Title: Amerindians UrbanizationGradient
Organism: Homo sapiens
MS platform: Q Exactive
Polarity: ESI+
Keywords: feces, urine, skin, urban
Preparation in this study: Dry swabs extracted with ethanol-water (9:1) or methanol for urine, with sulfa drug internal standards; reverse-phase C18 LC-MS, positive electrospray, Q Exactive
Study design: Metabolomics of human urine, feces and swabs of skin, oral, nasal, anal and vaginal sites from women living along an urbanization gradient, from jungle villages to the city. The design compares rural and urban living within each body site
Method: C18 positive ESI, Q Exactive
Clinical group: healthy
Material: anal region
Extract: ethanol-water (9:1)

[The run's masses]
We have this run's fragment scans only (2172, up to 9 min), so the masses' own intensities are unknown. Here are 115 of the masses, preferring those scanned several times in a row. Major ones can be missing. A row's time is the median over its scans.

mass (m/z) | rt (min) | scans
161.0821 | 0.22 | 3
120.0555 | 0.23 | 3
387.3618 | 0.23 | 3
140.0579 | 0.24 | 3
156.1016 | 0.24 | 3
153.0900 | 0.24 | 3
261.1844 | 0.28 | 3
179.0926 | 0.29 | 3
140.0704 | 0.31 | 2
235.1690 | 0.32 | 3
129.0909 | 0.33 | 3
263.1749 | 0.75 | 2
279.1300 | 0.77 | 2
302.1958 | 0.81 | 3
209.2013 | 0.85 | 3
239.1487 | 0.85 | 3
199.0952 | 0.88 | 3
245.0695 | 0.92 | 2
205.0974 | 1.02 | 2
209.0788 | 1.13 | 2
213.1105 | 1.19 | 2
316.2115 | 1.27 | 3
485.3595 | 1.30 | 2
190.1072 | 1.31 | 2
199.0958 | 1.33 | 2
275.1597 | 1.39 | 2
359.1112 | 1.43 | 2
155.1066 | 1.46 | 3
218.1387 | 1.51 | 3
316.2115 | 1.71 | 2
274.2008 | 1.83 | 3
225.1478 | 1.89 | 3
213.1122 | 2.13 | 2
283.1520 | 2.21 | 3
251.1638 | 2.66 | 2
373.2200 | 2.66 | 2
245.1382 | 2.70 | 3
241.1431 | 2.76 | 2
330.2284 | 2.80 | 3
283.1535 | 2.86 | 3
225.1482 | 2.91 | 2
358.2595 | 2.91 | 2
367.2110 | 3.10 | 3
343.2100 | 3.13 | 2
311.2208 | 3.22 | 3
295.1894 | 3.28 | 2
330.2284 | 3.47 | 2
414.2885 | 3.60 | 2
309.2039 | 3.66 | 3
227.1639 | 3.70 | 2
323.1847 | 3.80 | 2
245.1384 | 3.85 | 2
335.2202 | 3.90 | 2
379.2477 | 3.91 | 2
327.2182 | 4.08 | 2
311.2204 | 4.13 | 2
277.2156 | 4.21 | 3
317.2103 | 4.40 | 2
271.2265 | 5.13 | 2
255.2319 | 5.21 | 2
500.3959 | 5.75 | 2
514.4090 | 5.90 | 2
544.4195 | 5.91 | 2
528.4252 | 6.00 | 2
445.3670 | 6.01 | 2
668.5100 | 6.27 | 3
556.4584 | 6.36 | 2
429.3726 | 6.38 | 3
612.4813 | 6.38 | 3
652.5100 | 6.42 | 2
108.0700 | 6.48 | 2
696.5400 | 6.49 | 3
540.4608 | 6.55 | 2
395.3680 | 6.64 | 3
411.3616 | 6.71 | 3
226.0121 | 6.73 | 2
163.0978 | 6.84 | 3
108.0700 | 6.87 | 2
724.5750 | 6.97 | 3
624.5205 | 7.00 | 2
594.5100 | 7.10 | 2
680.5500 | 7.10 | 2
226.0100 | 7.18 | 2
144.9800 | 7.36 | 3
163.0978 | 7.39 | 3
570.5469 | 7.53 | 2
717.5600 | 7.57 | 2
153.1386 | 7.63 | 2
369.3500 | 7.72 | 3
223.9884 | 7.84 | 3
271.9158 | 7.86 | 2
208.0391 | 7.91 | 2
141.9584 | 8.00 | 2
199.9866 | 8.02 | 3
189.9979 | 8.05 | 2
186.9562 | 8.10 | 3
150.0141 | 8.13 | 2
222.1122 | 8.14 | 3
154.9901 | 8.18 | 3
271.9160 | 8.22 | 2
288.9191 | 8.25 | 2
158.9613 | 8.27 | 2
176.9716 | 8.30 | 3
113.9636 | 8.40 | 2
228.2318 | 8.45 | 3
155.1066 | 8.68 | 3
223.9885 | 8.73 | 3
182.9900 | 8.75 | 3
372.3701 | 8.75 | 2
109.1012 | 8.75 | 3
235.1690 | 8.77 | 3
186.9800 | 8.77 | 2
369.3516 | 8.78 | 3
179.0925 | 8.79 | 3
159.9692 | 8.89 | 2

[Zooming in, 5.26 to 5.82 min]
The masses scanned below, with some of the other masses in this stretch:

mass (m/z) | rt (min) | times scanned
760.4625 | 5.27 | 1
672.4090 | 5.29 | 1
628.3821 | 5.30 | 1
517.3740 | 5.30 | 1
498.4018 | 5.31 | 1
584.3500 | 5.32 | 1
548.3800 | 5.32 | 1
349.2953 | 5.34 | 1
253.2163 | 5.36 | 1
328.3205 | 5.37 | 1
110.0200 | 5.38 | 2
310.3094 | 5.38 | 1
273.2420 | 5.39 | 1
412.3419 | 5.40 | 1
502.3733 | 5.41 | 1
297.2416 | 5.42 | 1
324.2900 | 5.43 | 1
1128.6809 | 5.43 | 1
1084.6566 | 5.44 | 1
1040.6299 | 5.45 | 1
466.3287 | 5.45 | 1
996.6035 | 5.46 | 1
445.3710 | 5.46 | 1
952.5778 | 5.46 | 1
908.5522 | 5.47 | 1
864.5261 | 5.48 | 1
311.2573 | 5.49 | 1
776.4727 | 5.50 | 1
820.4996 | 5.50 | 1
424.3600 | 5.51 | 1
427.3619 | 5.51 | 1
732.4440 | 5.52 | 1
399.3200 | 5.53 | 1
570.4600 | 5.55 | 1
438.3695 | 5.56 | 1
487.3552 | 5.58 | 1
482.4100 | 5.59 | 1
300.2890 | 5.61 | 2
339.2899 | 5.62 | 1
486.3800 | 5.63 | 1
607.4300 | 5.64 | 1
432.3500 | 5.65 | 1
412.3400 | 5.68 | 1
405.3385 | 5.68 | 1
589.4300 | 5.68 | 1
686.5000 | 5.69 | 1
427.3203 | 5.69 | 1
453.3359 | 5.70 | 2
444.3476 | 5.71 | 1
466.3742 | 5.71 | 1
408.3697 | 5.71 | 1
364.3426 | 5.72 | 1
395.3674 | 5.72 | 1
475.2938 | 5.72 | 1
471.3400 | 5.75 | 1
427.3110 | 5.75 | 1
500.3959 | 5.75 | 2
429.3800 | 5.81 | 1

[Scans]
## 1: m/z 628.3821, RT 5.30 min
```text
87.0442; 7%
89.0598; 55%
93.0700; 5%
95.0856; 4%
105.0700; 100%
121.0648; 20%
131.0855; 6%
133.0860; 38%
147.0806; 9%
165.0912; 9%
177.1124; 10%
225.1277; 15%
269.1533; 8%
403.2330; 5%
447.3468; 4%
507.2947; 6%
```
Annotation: By mass alone: 131.0855 C10H11+, 105.0700 C8H9+, 89.0598 C4H9O2+, 87.0442 C4H7O2+. Often a marker: 89.0598 (polyethylene glycol unit); isomers are possible. Ranked ion formulas (unconfirmed): C36H54NO8+, score 0.09.

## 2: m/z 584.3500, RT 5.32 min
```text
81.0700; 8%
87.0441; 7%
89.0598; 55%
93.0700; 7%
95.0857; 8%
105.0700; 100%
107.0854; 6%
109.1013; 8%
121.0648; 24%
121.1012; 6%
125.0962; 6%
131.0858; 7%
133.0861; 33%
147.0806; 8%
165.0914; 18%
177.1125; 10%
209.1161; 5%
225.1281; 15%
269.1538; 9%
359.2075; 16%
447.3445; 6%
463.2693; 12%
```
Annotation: By mass alone: 131.0858 C10H11+, 109.1013 C8H13+, 107.0854 C8H11+, 105.0700 C8H9+, 95.0857 C7H11+, 93.0700 C7H9+, 89.0598 C4H9O2+, 87.0441 C4H7O2+, 81.0700 C6H9+. Often a marker: 89.0598 (polyethylene glycol unit); isomers are possible.

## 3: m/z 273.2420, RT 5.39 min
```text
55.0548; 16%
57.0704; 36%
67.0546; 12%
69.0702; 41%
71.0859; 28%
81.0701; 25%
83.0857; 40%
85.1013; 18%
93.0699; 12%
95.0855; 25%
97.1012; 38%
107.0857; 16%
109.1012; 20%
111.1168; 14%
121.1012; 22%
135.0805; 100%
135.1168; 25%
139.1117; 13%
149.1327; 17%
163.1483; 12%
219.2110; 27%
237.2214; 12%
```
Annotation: C16H33O3+; most likely C16H32O3 as [M+H]+. No structure assigned. Likely class: Fatty Acyls.
Annotated peaks:
- 55.0548 = C4H7+
- 57.0704 = C4H9+
- 67.0546 = C5H7+
- 69.0702 = C5H9+
- 71.0859 = C5H11+
- 81.0701 = C6H9+
- 83.0857 = C6H11+
- 85.1013 = C6H13+
- 93.0699 = C7H9+
- 95.0855 = C7H11+
- 97.1012 = C7H13+
- 107.0857 = C8H11+
- 109.1012 = C8H13+
- 111.1168 = C8H15+
- 135.1168 = C10H15+
- 139.1117 = C9H15O+
- 149.1327 = C11H17+
- 219.2110 = C16H27+ loss of 3 H2O
- 237.2214 = C16H29O+ loss of 2 H2O

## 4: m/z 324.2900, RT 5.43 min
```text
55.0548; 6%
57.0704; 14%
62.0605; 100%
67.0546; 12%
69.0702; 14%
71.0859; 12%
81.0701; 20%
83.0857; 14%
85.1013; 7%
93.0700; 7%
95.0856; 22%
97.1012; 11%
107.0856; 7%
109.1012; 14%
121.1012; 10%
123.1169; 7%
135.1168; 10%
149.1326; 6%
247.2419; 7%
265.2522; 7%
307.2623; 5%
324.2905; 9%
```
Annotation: Tentatively the lipid NAE 18:2 (C20H37NO2, [M+H]+).
Annotated peaks:
- 55.0548 = C4H7+
- 57.0704 = C4H9+
- 62.0605 = C2H8NO+
- 67.0546 = C5H7+
- 69.0702 = C5H9+
- 71.0859 = C5H11+
- 81.0701 = C6H9+
- 83.0857 = C6H11+
- 85.1013 = C6H13+
- 93.0700 = C7H9+
- 95.0856 = C7H11+
- 97.1012 = C7H13+
- 107.0856 = C8H11+
- 109.1012 = C8H13+
- 123.1169 = C9H15+
- 135.1168 = C10H15+
- 149.1326 = C11H17+
- 247.2419 = C18H31+ loss of C2H7NO2
- 265.2522 = C18H33O+ loss of C2H5NO
- 307.2623 = C20H35O2+ loss of NH3
- 324.2905 = precursor

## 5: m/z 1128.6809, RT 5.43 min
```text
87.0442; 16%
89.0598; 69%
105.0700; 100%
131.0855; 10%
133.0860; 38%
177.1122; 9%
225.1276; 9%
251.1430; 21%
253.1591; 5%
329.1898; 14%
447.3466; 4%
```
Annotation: By mass alone: 131.0855 C10H11+, 105.0700 C8H9+, 89.0598 C4H9O2+, 87.0442 C4H7O2+. Often a marker: 89.0598 (polyethylene glycol unit); isomers are possible.

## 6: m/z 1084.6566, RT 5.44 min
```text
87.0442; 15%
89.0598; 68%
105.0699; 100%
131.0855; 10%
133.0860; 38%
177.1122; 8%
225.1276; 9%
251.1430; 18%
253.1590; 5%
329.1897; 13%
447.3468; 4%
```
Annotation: By mass alone: 131.0855 C10H11+, 105.0699 C8H9+, 89.0598 C4H9O2+, 87.0442 C4H7O2+. Often a marker: 89.0598 (polyethylene glycol unit); isomers are possible.

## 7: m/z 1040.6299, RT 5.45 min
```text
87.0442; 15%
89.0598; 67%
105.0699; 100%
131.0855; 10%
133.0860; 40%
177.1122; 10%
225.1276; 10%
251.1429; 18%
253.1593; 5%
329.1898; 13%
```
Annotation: By mass alone: 131.0855 C10H11+, 105.0699 C8H9+, 89.0598 C4H9O2+, 87.0442 C4H7O2+. Often a marker: 89.0598 (polyethylene glycol unit); isomers are possible.

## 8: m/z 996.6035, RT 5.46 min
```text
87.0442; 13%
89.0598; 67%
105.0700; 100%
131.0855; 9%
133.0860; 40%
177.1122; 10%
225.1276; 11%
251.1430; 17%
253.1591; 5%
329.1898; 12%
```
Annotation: By mass alone: 131.0855 C10H11+, 105.0700 C8H9+, 89.0598 C4H9O2+, 87.0442 C4H7O2+. Often a marker: 89.0598 (polyethylene glycol unit); isomers are possible.

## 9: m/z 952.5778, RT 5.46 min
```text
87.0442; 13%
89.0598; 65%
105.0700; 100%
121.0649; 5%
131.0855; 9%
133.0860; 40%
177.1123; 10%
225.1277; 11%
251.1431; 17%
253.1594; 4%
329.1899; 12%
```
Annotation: By mass alone: 131.0855 C10H11+, 105.0700 C8H9+, 89.0598 C4H9O2+, 87.0442 C4H7O2+. Often a marker: 89.0598 (polyethylene glycol unit); isomers are possible.

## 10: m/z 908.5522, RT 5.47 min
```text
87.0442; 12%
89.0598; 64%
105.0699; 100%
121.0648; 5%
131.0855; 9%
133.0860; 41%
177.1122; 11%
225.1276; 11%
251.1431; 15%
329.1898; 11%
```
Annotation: By mass alone: 131.0855 C10H11+, 105.0699 C8H9+, 89.0598 C4H9O2+, 87.0442 C4H7O2+. Often a marker: 89.0598 (polyethylene glycol unit); isomers are possible.

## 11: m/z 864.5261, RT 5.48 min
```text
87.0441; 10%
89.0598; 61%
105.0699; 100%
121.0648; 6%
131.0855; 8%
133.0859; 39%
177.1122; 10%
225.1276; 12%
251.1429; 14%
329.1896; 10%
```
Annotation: By mass alone: 131.0855 C10H11+, 105.0699 C8H9+, 89.0598 C4H9O2+, 87.0441 C4H7O2+. Often a marker: 89.0598 (polyethylene glycol unit); isomers are possible.

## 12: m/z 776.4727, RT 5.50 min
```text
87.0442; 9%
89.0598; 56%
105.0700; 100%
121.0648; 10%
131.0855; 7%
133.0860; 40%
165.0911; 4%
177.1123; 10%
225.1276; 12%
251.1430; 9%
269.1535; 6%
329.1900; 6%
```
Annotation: By mass alone: 131.0855 C10H11+, 105.0700 C8H9+, 89.0598 C4H9O2+, 87.0442 C4H7O2+. Often a marker: 89.0598 (polyethylene glycol unit); isomers are possible.

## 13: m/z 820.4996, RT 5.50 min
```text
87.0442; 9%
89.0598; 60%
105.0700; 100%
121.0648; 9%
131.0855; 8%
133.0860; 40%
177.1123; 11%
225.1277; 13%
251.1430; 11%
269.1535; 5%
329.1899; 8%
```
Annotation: By mass alone: 131.0855 C10H11+, 105.0700 C8H9+, 89.0598 C4H9O2+, 87.0442 C4H7O2+. Often a marker: 89.0598 (polyethylene glycol unit); isomers are possible.

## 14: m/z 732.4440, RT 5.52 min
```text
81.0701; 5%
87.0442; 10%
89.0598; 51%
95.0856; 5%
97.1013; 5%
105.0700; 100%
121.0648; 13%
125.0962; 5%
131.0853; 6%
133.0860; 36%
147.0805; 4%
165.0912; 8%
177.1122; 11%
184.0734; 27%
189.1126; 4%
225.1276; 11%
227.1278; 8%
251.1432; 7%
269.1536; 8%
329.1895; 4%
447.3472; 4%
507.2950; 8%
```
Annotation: By mass alone: 131.0853 C10H11+, 105.0700 C8H9+, 89.0598 C4H9O2+, 87.0442 C4H7O2+. Often a marker: 89.0598 (polyethylene glycol unit); isomers are possible. Ranked ion formulas (unconfirmed): C37H67NO11P+, score 0.15.

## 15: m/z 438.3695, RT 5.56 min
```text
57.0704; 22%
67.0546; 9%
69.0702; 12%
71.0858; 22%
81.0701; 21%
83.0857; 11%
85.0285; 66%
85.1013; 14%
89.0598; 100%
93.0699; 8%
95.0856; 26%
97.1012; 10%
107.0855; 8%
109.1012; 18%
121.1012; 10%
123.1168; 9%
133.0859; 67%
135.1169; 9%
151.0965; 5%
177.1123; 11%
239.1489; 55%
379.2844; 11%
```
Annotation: By mass alone: 135.1169 C10H15+, 123.1168 C9H15+, 109.1012 C8H13+, 107.0855 C8H11+, 97.1012 C7H13+, 95.0856 C7H11+, 93.0699 C7H9+, 89.0598 C4H9O2+, 85.1013 C6H13+, 85.0285 C4H5O2+, 83.0857 C6H11+, 81.0701 C6H9+, 71.0858 C5H11+, 69.0702 C5H9+, 67.0546 C5H7+, 57.0704 C4H9+. Often a marker: 89.0598 (polyethylene glycol unit); isomers are possible.

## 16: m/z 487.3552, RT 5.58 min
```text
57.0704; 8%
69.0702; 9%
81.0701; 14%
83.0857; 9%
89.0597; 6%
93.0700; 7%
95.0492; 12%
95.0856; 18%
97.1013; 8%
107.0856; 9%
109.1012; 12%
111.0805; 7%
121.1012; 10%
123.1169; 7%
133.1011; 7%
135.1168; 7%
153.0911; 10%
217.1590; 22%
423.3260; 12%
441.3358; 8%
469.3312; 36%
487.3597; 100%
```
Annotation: By mass alone: 135.1168 C10H15+, 123.1169 C9H15+, 109.1012 C8H13+, 107.0856 C8H11+, 97.1013 C7H13+, 95.0856 C7H11+, 93.0700 C7H9+, 89.0597 C4H9O2+, 83.0857 C6H11+, 81.0701 C6H9+, 69.0702 C5H9+, 57.0704 C4H9+. Often a marker: 89.0597 (polyethylene glycol unit); isomers are possible.

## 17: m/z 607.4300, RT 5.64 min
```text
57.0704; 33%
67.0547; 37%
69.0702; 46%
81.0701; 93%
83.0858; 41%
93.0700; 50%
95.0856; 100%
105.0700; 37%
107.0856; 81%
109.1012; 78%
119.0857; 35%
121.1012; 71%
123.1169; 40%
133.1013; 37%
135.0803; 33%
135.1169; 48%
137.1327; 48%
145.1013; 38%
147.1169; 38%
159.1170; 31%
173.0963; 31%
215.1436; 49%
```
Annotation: By mass alone: 159.1170 C12H15+, 147.1169 C11H15+, 145.1013 C11H13+, 137.1327 C10H17+, 135.1169 C10H15+, 123.1169 C9H15+, 119.0857 C9H11+, 109.1012 C8H13+, 107.0856 C8H11+, 105.0700 C8H9+, 95.0856 C7H11+, 93.0700 C7H9+, 83.0858 C6H11+, 81.0701 C6H9+, 69.0702 C5H9+, 67.0547 C5H7+, 57.0704 C4H9+. Ranked ion formulas (unconfirmed): C34H59N2O7+, score 0.14.

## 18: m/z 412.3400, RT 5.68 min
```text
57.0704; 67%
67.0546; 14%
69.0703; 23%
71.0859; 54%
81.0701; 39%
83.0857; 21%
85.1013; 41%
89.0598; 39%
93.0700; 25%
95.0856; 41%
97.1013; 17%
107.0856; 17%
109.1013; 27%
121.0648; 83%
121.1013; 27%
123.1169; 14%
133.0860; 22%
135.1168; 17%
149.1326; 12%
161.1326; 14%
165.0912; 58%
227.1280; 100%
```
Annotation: C24H46NO4+; most likely C24H42O4 as [M+NH4]+. No structure assigned.
Possible structures for C24H42O4 [M+NH4]+ (probability):
- 2-[2-(2-dodecoxyethoxy)ethoxy]ethoxybenzene, CCCCCCCCCCCCOCCOCCOCCOc1ccccc1, p=0.16
- none of these, p=0.84
Annotated peaks:
- 57.0704 = C4H9+
- 67.0546 = C5H7+
- 69.0703 = C5H9+
- 71.0859 = C5H11+
- 81.0701 = C6H9+
- 83.0857 = C6H11+
- 85.1013 = C6H13+
- 93.0700 = C7H9+
- 95.0856 = C7H11+
- 97.1013 = C7H13+
- 107.0856 = C8H11+
- 109.1013 = C8H13+
- 121.0648 = C8H9O+
- 123.1169 = C9H15+
- 135.1168 = C10H15+
- 149.1326 = C11H17+
- 161.1326 = C12H17+
- 165.0912 = C10H13O2+
- 227.1280 = C12H19O4+

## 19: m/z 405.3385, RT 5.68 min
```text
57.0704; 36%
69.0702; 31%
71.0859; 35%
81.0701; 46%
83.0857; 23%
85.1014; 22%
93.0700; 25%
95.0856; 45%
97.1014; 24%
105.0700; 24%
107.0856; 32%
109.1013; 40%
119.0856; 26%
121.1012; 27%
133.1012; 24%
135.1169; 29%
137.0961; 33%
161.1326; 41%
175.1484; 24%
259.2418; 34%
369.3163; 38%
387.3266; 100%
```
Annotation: The ion is best explained as C26H45O3+.
Annotated peaks:
- 57.0704 = C4H9+
- 69.0702 = C5H9+
- 71.0859 = C5H11+
- 81.0701 = C6H9+
- 83.0857 = C6H11+
- 85.1014 = C6H13+
- 93.0700 = C7H9+
- 95.0856 = C7H11+
- 97.1014 = C7H13+
- 105.0700 = C8H9+
- 107.0856 = C8H11+
- 109.1013 = C8H13+
- 119.0856 = C9H11+
- 135.1169 = C10H15+
- 137.0961 = C9H13O+
- 161.1326 = C12H17+
- 175.1484 = C13H19+
- 259.2418 = C19H31+
- 369.3163 = C26H41O+ loss of 2 H2O
- 387.3266 = C26H43O2+ loss of H2O

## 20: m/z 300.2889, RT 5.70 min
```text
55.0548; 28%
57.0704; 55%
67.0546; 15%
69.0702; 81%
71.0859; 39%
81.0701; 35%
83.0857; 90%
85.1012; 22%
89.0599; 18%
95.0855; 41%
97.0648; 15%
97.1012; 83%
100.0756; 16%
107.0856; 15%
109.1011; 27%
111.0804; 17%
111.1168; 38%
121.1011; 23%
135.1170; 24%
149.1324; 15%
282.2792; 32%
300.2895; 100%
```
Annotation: Ion formula C18H38NO2+; adduct and structure open. Likely class: Fatty Acyls.
Annotated peaks:
- 55.0548 = C4H7+
- 57.0704 = C4H9+
- 67.0546 = C5H7+
- 69.0702 = C5H9+
- 71.0859 = C5H11+
- 81.0701 = C6H9+
- 83.0857 = C6H11+
- 85.1012 = C6H13+
- 95.0855 = C7H11+
- 97.0648 = C6H9O+
- 97.1012 = C7H13+
- 100.0756 = C5H10NO+
- 107.0856 = C8H11+
- 109.1011 = C8H13+
- 111.0804 = C7H11O+
- 111.1168 = C8H15+
- 135.1170 = C10H15+
- 149.1324 = C11H17+
- 282.2792 = C18H36NO+ loss of H2O
- 300.2895 = precursor

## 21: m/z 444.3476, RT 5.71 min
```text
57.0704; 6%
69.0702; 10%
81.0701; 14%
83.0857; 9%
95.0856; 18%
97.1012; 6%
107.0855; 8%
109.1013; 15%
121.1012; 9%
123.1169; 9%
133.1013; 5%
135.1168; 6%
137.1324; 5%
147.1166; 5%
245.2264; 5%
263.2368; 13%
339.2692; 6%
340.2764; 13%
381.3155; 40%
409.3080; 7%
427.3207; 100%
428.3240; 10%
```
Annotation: Tentative composition C28H46NO3+. This ion alone may not settle the call.
Annotated peaks:
- 57.0704 = C4H9+
- 69.0702 = C5H9+
- 81.0701 = C6H9+
- 83.0857 = C6H11+
- 95.0856 = C7H11+
- 97.1012 = C7H13+
- 107.0855 = C8H11+
- 109.1013 = C8H13+
- 123.1169 = C9H15+
- 135.1168 = C10H15+
- 137.1324 = C10H17+
- 147.1166 = C11H15+
- 245.2264 = C18H29+
- 263.2368 = C18H31O+
- 339.2692 = C24H35O+
- 340.2764 = C24H36O+•
- 381.3155 = C27H41O+ loss of CH5NO2
- 409.3080 = C28H41O2+ loss of H2O + NH3
- 427.3207 = C28H43O3+ loss of NH3

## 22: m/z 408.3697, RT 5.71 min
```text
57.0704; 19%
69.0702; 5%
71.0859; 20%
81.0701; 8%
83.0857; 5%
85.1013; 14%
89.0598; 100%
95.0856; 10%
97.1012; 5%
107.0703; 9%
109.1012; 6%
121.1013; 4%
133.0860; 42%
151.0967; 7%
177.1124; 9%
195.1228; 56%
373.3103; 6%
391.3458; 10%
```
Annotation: C22H50NO5+; most likely C22H46O5 as [M+NH4]+. No structure assigned.
Possible structures for C22H46O5 [M+NH4]+ (probability):
- 2-[2-[2-(2-tetradecoxyethoxy)ethoxy]ethoxy]ethanol, CCCCCCCCCCCCCCOCCOCCOCCOCCO, p=0.44
- none of these, p=0.56
Annotated peaks:
- 57.0704 = C4H9+
- 69.0702 = C5H9+
- 71.0859 = C5H11+
- 81.0701 = C6H9+
- 83.0857 = C6H11+
- 85.1013 = C6H13+
- 95.0856 = C7H11+
- 97.1012 = C7H13+
- 107.0703 = C4H11O3+
- 109.1012 = C8H13+
- 151.0967 = C6H15O4+
- 195.1228 = C8H19O5+

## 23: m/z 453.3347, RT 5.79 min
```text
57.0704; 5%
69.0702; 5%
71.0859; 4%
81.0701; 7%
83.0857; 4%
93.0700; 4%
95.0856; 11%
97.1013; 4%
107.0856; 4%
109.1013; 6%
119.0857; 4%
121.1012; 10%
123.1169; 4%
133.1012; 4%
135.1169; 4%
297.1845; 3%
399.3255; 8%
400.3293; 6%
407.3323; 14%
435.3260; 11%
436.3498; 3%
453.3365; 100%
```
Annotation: Tentative composition C30H45O3+.
Annotated peaks:
- 57.0704 = C4H9+
- 69.0702 = C5H9+
- 71.0859 = C5H11+
- 81.0701 = C6H9+
- 83.0857 = C6H11+
- 93.0700 = C7H9+
- 95.0856 = C7H11+
- 97.1013 = C7H13+
- 107.0856 = C8H11+
- 109.1013 = C8H13+
- 119.0857 = C9H11+
- 123.1169 = C9H15+
- 135.1169 = C10H15+
- 297.1845 = C20H25O2+
- 399.3255 = C27H43O2+ loss of C3H2O
- 407.3323 = C29H43O+ loss of CH2O2
- 435.3260 = C30H43O2+ loss of H2O
- 453.3365 = precursor

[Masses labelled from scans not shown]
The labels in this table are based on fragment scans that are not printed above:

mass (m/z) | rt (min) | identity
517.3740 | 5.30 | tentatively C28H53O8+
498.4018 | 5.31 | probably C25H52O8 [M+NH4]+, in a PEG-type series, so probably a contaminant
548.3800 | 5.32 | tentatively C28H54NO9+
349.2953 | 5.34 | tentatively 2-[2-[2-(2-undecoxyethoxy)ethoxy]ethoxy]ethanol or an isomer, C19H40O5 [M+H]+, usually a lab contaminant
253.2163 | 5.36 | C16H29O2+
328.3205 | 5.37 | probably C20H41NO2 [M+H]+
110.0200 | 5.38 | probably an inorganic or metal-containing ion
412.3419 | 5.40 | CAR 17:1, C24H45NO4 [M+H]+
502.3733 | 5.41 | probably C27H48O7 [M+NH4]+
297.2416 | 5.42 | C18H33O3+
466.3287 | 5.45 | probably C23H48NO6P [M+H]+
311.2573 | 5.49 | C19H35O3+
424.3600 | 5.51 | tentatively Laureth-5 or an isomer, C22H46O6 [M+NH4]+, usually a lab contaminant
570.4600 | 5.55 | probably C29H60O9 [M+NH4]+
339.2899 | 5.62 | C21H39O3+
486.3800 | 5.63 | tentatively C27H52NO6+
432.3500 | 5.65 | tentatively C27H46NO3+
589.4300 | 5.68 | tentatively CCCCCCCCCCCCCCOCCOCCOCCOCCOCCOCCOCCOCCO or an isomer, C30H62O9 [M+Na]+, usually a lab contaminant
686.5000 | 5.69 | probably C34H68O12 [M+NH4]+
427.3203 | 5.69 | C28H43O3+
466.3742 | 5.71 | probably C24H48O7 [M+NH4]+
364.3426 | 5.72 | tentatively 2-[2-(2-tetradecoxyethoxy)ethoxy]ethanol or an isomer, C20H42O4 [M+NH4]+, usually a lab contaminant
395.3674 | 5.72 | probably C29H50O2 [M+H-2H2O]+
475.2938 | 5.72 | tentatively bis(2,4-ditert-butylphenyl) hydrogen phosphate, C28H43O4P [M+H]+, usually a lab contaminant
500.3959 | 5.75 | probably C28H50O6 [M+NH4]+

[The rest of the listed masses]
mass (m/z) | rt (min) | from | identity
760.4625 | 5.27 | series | likely a PEG-type polymer or detergent, one of a series with steps of C2H4O
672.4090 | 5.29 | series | likely a PEG-type polymer or detergent, one of a series with steps of C2H4O
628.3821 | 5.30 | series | likely a PEG-type polymer or detergent, one of a series with steps of C2H4O
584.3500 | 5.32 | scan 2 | unassigned
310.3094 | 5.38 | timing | probably [M+H-H2O]+ of the molecule that gives 328.3205 (C20H41NO2)
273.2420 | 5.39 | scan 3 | probably C16H32O3 [M+H]+
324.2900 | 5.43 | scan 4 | tentatively NAE 18:2, C20H37NO2 [M+H]+
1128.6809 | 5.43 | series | likely a PEG-type polymer or detergent, one of a series with steps of C2H4O
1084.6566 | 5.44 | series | likely a PEG-type polymer or detergent, one of a series with steps of C2H4O
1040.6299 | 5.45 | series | likely a PEG-type polymer or detergent, one of a series with steps of C2H4O
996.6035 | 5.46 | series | likely a PEG-type polymer or detergent, one of a series with steps of C2H4O
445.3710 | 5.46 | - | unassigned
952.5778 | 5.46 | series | likely a PEG-type polymer or detergent, one of a series with steps of C2H4O
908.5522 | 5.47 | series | likely a PEG-type polymer or detergent, one of a series with steps of C2H4O
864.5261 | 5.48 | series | likely a PEG-type polymer or detergent, one of a series with steps of C2H4O
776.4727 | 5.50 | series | likely a PEG-type polymer or detergent, one of a series with steps of C2H4O
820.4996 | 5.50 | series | likely a PEG-type polymer or detergent, one of a series with steps of C2H4O
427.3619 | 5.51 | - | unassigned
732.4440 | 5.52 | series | likely a PEG-type polymer or detergent, one of a series with steps of C2H4O
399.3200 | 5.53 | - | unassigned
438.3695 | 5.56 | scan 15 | unassigned
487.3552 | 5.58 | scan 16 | unassigned
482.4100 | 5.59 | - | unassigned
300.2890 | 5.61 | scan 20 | C18H38NO2+
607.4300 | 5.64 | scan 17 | unassigned
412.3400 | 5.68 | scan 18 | probably C24H42O4 [M+NH4]+
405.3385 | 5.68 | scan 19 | C26H45O3+
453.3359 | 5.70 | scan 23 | tentatively C30H45O3+
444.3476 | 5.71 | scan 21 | tentatively C28H46NO3+
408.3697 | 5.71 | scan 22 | probably C22H46O5 [M+NH4]+, in a PEG-type series, so probably a contaminant
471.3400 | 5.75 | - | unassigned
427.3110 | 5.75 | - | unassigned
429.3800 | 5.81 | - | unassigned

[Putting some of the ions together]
- At 5.37 min, 2 masses probably come from one molecule, C20H41NO2: 328.3205 [M+H]+ and 310.3094 [M+H-H2O]+.